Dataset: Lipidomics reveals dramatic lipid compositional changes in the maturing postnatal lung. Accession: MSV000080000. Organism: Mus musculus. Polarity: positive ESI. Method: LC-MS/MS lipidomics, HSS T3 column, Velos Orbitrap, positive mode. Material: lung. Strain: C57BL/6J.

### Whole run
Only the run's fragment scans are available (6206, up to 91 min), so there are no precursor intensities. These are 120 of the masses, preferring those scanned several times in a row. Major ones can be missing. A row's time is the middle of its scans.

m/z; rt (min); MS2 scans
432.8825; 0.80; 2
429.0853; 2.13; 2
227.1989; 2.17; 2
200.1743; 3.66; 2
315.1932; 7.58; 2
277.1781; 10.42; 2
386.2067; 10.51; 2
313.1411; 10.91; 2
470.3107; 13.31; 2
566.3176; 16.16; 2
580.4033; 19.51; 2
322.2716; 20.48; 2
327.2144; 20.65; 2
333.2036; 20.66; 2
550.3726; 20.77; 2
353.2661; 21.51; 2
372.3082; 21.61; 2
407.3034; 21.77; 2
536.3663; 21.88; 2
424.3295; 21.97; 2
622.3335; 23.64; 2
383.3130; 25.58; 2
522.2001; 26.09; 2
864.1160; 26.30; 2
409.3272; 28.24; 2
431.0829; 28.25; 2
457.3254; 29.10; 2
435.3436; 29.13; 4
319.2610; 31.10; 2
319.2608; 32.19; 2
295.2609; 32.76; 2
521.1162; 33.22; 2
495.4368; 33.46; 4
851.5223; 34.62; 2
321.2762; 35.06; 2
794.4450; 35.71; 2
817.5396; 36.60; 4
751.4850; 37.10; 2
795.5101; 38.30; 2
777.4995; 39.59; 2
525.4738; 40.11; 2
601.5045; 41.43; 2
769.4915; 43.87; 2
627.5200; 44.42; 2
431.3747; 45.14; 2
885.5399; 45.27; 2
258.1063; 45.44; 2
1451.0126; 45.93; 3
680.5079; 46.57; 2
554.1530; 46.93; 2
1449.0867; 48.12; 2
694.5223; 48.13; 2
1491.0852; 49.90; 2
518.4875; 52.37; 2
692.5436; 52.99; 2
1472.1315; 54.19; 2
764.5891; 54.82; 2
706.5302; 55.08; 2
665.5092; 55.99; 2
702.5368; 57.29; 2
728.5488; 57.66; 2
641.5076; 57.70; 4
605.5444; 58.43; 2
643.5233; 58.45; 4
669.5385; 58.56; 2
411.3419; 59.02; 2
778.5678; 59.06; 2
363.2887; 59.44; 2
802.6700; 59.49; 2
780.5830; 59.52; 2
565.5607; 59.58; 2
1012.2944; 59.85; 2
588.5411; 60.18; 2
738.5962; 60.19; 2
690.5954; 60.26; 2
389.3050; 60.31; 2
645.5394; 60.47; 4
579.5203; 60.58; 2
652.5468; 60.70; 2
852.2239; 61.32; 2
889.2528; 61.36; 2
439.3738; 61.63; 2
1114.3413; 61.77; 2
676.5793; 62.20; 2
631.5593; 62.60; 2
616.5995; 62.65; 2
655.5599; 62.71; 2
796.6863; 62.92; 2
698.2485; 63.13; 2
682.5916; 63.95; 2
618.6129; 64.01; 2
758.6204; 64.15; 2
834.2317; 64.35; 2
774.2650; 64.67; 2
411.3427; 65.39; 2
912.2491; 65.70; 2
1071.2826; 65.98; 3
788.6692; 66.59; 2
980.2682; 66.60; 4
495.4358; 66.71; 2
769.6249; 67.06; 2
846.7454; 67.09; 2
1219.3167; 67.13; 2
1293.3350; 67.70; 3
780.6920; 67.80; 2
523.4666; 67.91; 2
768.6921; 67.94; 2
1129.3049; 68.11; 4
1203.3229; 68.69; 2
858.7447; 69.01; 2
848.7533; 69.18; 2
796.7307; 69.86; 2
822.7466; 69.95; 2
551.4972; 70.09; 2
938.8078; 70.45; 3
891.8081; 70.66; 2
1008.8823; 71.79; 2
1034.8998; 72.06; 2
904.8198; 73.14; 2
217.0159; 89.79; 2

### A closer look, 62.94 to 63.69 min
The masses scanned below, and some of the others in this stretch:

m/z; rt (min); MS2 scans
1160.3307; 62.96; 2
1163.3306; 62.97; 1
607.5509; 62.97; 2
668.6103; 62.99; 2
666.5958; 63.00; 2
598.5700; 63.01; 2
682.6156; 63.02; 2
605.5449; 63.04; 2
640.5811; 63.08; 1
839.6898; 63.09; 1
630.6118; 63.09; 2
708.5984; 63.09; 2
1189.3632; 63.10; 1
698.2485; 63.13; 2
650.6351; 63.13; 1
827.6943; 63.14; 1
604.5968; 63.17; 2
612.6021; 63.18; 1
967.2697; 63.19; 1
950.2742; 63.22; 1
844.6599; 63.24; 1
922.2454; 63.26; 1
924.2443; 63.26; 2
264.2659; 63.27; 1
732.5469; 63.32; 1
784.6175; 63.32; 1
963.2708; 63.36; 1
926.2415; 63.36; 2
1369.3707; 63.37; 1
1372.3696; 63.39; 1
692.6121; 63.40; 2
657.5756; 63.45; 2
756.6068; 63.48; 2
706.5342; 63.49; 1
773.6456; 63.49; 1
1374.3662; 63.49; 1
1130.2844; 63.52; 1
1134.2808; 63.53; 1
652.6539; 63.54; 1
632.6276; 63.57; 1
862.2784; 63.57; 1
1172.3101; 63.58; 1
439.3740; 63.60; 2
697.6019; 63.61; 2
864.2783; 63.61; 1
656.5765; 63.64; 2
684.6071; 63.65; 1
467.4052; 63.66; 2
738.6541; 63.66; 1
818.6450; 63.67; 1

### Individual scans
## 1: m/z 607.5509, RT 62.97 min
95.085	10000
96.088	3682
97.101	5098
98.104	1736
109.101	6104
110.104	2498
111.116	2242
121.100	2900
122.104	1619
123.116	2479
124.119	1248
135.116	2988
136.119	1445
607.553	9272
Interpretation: Best ion formula, uncertain: C39H73O4+.

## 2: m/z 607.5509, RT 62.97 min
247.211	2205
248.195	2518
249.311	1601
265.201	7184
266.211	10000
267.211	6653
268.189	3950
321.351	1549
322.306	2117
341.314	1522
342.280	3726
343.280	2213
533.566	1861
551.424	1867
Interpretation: Best ion formula, uncertain: C39H73O4+. The selected precursor is its M+2 isotope peak.

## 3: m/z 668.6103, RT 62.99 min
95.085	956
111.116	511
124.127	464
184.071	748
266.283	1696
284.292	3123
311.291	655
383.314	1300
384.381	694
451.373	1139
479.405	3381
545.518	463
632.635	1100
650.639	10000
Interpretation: Best ion formula, uncertain: C41H82NO5+. This scan alone may not settle the call. Some main peaks are unassigned, so the spectrum may be mixed.

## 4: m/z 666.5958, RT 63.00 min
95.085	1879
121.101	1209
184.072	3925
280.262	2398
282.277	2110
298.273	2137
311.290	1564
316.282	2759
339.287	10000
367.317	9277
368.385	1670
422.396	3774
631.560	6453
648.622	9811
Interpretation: The ion is best explained as C41H80NO5+.
Fragment ions:
- 95.085 = C7H11+
- 121.101 = C9H13+
- 280.262 = C18H34NO+
- 282.277 = C18H36NO+
- 298.273 = C18H36NO2+
- 316.282 = C18H38NO3+
- 339.287 = C21H39O3+
- 367.317 = C23H43O3+
- 368.385 = C24H50NO+
- 422.396 = C27H52NO2+
- 631.560 = C41H75O4+ loss of H2O + NH3

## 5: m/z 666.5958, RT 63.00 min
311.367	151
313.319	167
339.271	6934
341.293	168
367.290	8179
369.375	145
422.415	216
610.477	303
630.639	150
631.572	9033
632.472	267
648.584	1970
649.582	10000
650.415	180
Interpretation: Best ion formula, uncertain: C41H80NO5+.

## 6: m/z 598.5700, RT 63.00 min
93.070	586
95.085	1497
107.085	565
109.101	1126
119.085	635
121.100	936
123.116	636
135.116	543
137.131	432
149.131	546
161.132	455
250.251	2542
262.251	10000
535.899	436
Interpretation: Fragments with one fitting formula: 149.131 C11H17+, 135.116 C10H15+, 123.116 C9H15+, 121.100 C9H13+, 119.085 C9H11+, 109.101 C8H13+, 107.085 C8H11+, 95.085 C7H11+, 93.070 C7H9+. Formula candidates: C37H76NO4+ 0.50.

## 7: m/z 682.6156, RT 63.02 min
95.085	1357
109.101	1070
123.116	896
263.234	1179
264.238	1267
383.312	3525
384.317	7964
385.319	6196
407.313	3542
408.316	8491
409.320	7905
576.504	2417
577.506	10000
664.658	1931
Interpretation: Fragments with one fitting formula: 123.116 C9H15+, 109.101 C8H13+, 95.085 C7H11+.

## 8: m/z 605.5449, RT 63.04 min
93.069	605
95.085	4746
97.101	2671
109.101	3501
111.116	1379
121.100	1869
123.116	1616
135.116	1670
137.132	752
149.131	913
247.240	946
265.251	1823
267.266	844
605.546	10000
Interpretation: Likely formula C39H74O5 ([M+H-H2O]+, ion C39H73O4+). Estimated probability 0.95. Class: Glycerolipids.
Fragment ions:
- 93.069 = C7H9+
- 95.085 = C7H11+
- 97.101 = C7H13+
- 109.101 = C8H13+
- 111.116 = C8H15+
- 121.100 = C9H13+
- 123.116 = C9H15+
- 135.116 = C10H15+
- 137.132 = C10H17+
- 149.131 = C11H17+
- 247.240 = C18H31+
- 265.251 = C18H33O+
- 267.266 = C18H35O+
- 605.546 = precursor

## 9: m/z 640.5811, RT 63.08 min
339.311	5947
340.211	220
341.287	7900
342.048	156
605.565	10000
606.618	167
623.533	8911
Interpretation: Best ion formula, uncertain: C39H78NO5+. Some main peaks are unassigned, so the spectrum may be mixed.

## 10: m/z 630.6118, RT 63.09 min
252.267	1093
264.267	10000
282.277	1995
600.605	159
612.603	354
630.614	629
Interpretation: [M+H-H2O]+ of Cer 18:1;O2/24:1, C42H81NO3 (rule-based lipid annotation). Double-bond positions are not determined.
Fragment ions:
- 252.267 = C17H34N+
- 264.267 = C18H34N+
- 282.277 = C18H36NO+
- 630.614 = precursor

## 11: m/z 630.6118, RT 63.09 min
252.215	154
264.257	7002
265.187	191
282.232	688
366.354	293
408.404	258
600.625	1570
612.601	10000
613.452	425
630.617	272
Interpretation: Best ion formula, uncertain: C42H80NO2+. Estimated probability 0.58.
Ranked candidates for C42H79NO2 [M+H]+:
- N-(3-hydroxyoctadec-4-en-2-yl)tetracosa-2,4-dienamide, CCCCCCCCCCCCCC=CC(O)C(C)NC(=O)C=CC=CCCCCCCCCCCCCCCCCCCC 0.21
- not listed 0.79
Fragment ions:
- 612.601 = C42H78NO+ loss of H2O
- 630.617 = precursor

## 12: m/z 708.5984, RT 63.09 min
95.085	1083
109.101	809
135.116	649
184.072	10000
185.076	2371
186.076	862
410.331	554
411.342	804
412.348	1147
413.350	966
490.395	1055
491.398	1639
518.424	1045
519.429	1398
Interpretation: Fragments with one fitting formula: 135.116 C10H15+, 109.101 C8H13+, 95.085 C7H11+.

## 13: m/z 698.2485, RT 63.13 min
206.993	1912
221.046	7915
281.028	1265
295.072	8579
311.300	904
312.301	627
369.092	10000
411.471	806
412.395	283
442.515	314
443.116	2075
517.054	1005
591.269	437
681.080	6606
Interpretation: Reads as siloxane background ion. This scan alone may not settle the call. Estimated probability 0.93.

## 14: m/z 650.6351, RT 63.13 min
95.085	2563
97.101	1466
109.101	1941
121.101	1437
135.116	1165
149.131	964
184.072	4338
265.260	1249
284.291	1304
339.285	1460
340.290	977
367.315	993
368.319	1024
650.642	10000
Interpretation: Fragments with one fitting formula: 149.131 C11H17+, 135.116 C10H15+, 121.101 C9H13+, 109.101 C8H13+, 97.101 C7H13+, 95.085 C7H11+.

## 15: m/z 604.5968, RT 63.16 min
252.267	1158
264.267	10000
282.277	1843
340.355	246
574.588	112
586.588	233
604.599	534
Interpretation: The fragments point to ceramide: Cer 18:1;O2/22:0, C40H79NO3, [M+H-H2O]+.
Fragment ions:
- 252.267 = C17H34N+
- 264.267 = C18H34N+
- 282.277 = C18H36NO+
- 604.599 = precursor

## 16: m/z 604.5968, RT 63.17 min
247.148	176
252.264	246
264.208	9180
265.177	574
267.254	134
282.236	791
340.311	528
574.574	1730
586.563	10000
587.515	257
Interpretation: Probably Cer 40:1;O2, C40H79NO3, as [M+H-H2O]+. This scan alone may not settle the call. Estimated probability 0.71.
Fragment ions:
- 264.208 = C17H28O2+•
- 586.563 = C40H74O2+•

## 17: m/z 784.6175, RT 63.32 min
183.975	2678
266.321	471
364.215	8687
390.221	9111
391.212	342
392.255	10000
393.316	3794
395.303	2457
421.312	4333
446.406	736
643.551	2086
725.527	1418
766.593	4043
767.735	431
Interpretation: Probably PE O-40:3, C45H86NO7P, as [M+H]+. This scan alone may not settle the call. Estimated probability 0.79.

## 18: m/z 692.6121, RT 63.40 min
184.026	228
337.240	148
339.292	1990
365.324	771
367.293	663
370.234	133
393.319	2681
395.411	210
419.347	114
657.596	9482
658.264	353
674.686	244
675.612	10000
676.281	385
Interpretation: Best ion formula, uncertain: C43H82NO5+. Estimated probability 0.74.
Fragment ions:
- 393.319 = C24H43NO3+•
- 675.612 = C43H81NO4+•

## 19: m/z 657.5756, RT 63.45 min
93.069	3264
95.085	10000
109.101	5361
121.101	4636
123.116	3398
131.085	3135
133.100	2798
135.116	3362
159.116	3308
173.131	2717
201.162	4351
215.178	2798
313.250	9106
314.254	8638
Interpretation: Best ion formula, uncertain: C43H77O4+. Estimated probability 0.84.
Fragment ions:
- 93.069 = C7H9+
- 95.085 = C7H11+
- 109.101 = C8H13+
- 121.101 = C9H13+
- 123.116 = C9H15+
- 131.085 = C10H11+
- 133.100 = C10H13+
- 135.116 = C10H15+
- 159.116 = C12H15+
- 173.131 = C13H17+
- 201.162 = C15H21+
- 215.178 = C16H23+
- 313.250 = C22H33O+

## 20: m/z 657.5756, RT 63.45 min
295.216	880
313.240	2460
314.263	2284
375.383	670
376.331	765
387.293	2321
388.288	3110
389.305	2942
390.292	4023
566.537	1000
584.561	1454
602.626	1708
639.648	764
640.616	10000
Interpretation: Best ion formula, uncertain: C43H77O4+. This scan alone may not settle the call. Some main peaks are unassigned, so the spectrum may be mixed.

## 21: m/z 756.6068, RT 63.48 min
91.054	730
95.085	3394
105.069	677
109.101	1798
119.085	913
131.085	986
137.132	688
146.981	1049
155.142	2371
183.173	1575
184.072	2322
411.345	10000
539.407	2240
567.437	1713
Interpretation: Level 3: TG 44:6 | C47H78O6 | [M+NH4]+. Sum composition; the individual chains are not resolved.
Fragment ions:
- 91.054 = C7H7+
- 95.085 = C7H11+
- 105.069 = C8H9+
- 109.101 = C8H13+
- 119.085 = C9H11+
- 131.085 = C10H11+
- 137.132 = C10H17+
- 155.142 = C10H19O+
- 183.173 = C12H23O+
- 411.345 = C25H47O4+
- 539.407 = C35H55O4+
- 567.437 = C37H59O4+

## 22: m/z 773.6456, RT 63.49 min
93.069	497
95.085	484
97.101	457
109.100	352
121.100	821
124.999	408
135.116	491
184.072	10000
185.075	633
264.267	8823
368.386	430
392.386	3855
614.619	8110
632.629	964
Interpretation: Composition C44H90N2O6P+; not identified further. Estimated probability 1.00. Class: Organic phosphoric acids and derivatives.
Fragment ions:
- 93.069 = C7H9+
- 95.085 = C7H11+
- 97.101 = C7H13+
- 121.100 = C9H13+
- 124.999 = C2H6O4P+
- 135.116 = C10H15+
- 184.072 = C5H15NO4P+
- 264.267 = C18H34N+
- 368.386 = C24H50NO+
- 392.386 = C26H50NO+
- 614.619 = C42H80NO+
- 632.629 = C42H82NO2+

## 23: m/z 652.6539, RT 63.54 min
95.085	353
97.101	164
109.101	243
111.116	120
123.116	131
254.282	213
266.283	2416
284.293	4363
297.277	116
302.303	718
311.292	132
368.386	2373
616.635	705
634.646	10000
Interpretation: Cer 42:0;O2, C42H85NO3, [M+H]+ (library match). Sum composition; the individual chains are not resolved. Class: ceramide.
Fragment ions:
- 95.085 = C7H11+
- 97.101 = C7H13+
- 109.101 = C8H13+
- 111.116 = C8H15+
- 123.116 = C9H15+
- 254.282 = C17H36N+
- 266.283 = C18H36N+
- 284.293 = C18H38NO+
- 302.303 = C18H40NO2+
- 368.386 = C24H50NO+
- 616.635 = C42H82NO+ loss of 2 H2O
- 634.646 = C42H84NO2+ loss of H2O

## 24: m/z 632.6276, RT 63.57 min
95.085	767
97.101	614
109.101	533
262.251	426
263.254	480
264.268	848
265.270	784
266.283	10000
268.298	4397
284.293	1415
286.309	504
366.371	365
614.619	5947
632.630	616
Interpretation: Composition C42H82NO2+; not identified further. Estimated probability 1.00.
Fragment ions:
- 95.085 = C7H11+
- 97.101 = C7H13+
- 109.101 = C8H13+
- 262.251 = C18H32N+
- 264.268 = C18H34N+
- 266.283 = C18H36N+
- 268.298 = C18H38N+
- 284.293 = C18H38NO+
- 286.309 = C18H40NO+
- 614.619 = C42H80NO+ loss of H2O
- 632.630 = precursor

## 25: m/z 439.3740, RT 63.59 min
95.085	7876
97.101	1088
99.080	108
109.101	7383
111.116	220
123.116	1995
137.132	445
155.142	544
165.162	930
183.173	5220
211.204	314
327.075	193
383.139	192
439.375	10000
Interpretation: Best ion formula, uncertain: C27H51O4+. Estimated probability 0.80. Class: Glycerolipids.
Fragment ions:
- 95.085 = C7H11+
- 97.101 = C7H13+
- 109.101 = C8H13+
- 123.116 = C9H15+
- 137.132 = C10H17+
- 155.142 = C10H19O+
- 165.162 = C12H21+
- 183.173 = C12H23O+
- 439.375 = precursor

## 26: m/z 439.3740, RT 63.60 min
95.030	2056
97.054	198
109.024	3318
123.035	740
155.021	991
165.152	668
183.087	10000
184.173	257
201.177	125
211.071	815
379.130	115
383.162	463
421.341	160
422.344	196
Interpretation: Best ion formula, uncertain: C27H51O4+. This scan alone may not settle the call. Some main peaks are unassigned, so the spectrum may be mixed.

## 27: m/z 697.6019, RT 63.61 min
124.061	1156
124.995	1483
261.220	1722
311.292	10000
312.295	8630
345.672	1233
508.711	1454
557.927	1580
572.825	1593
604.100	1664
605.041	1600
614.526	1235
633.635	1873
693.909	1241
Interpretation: Composition C41H81N2O6+; not identified further. Another ion of the same compound would help confirm this.

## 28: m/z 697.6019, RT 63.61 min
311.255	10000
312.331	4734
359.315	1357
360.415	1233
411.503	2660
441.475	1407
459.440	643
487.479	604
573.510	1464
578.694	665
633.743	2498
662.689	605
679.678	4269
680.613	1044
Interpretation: Composition C41H81N2O6+; not identified further. Another ion of the same compound would help confirm this.

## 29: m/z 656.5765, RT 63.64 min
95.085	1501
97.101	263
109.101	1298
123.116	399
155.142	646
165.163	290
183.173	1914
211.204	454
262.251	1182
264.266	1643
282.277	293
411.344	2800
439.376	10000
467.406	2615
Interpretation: triacylglycerol; TG 36:0; C39H74O6; [M+NH4]+.
Fragment ions:
- 95.085 = C7H11+
- 109.101 = C8H13+
- 155.142 = C10H19O+
- 183.173 = C12H23O+
- 211.204 = C14H27O+
- 262.251 = C18H32N+
- 264.266 = C18H34N+
- 411.344 = C25H47O4+
- 439.376 = C27H51O4+
- 467.406 = C29H55O4+

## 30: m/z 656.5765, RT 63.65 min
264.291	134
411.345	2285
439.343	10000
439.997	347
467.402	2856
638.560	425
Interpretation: Best ion formula, uncertain: C39H78NO6+. Some main peaks are unassigned, so the spectrum may be mixed.

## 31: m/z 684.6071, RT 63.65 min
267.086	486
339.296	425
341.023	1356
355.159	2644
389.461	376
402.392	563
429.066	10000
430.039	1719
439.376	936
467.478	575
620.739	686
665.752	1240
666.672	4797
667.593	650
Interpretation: Best ion formula, uncertain: C41H82NO6+. Some main peaks are unassigned, so the spectrum may be mixed.

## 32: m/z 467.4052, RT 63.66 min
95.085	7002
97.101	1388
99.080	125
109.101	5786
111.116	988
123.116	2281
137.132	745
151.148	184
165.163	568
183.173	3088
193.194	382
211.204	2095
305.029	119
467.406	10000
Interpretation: Best ion formula, uncertain: C29H55O4+.
Fragment ions:
- 95.085 = C7H11+
- 97.101 = C7H13+
- 109.101 = C8H13+
- 111.116 = C8H15+
- 123.116 = C9H15+
- 137.132 = C10H17+
- 165.163 = C12H21+
- 183.173 = C12H23O+
- 193.194 = C14H25+
- 211.204 = C14H27O+
- 467.406 = precursor

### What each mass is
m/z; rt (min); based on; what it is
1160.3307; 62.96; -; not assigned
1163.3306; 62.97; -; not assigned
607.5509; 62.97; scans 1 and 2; perhaps an isotope peak of C39H73O4+
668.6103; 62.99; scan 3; tentatively C41H82NO5+ (the spectrum may be mixed)
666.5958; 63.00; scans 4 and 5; C41H80NO5+
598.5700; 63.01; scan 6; not assigned
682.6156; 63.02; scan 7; not assigned
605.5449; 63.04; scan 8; probably C39H74O5 [M+H-H2O]+
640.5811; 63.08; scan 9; tentatively C39H78NO5+ (the spectrum may be mixed)
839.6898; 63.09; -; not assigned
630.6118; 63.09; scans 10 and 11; Cer 18:1;O2/24:1, C42H81NO3 [M+H-H2O]+
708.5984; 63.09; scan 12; not assigned
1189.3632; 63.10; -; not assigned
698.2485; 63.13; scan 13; probably a siloxane background ion
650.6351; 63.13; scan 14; not assigned
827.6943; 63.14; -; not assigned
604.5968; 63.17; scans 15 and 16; Cer 18:1;O2/22:0, C40H79NO3 [M+H-H2O]+
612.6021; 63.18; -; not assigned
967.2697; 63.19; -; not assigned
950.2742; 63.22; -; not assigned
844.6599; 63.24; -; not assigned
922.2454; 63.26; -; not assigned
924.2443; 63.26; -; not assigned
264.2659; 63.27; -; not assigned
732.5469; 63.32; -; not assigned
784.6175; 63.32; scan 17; likely PE O-40:3, C45H86NO7P [M+H]+
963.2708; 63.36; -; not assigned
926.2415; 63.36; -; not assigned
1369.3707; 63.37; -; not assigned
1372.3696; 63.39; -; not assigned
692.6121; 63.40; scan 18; tentatively C43H82NO5+
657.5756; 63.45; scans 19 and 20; tentatively C43H77O4+
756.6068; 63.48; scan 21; TG 44:6, C47H78O6 [M+NH4]+
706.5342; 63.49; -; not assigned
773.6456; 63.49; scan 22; C44H90N2O6P+
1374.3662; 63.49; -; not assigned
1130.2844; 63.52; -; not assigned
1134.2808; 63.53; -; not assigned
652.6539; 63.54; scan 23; putatively Cer 42:0;O2, C42H85NO3 [M+H]+
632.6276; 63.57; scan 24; C42H82NO2+
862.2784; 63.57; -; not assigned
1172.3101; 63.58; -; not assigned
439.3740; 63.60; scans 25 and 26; tentatively C27H51O4+
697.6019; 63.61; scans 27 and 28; probably C41H81N2O6+
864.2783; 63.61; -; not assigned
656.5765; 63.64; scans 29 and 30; TG 36:0, C39H74O6 [M+NH4]+
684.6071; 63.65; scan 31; tentatively C41H82NO6+ (the spectrum may be mixed)
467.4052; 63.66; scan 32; tentatively C29H55O4+
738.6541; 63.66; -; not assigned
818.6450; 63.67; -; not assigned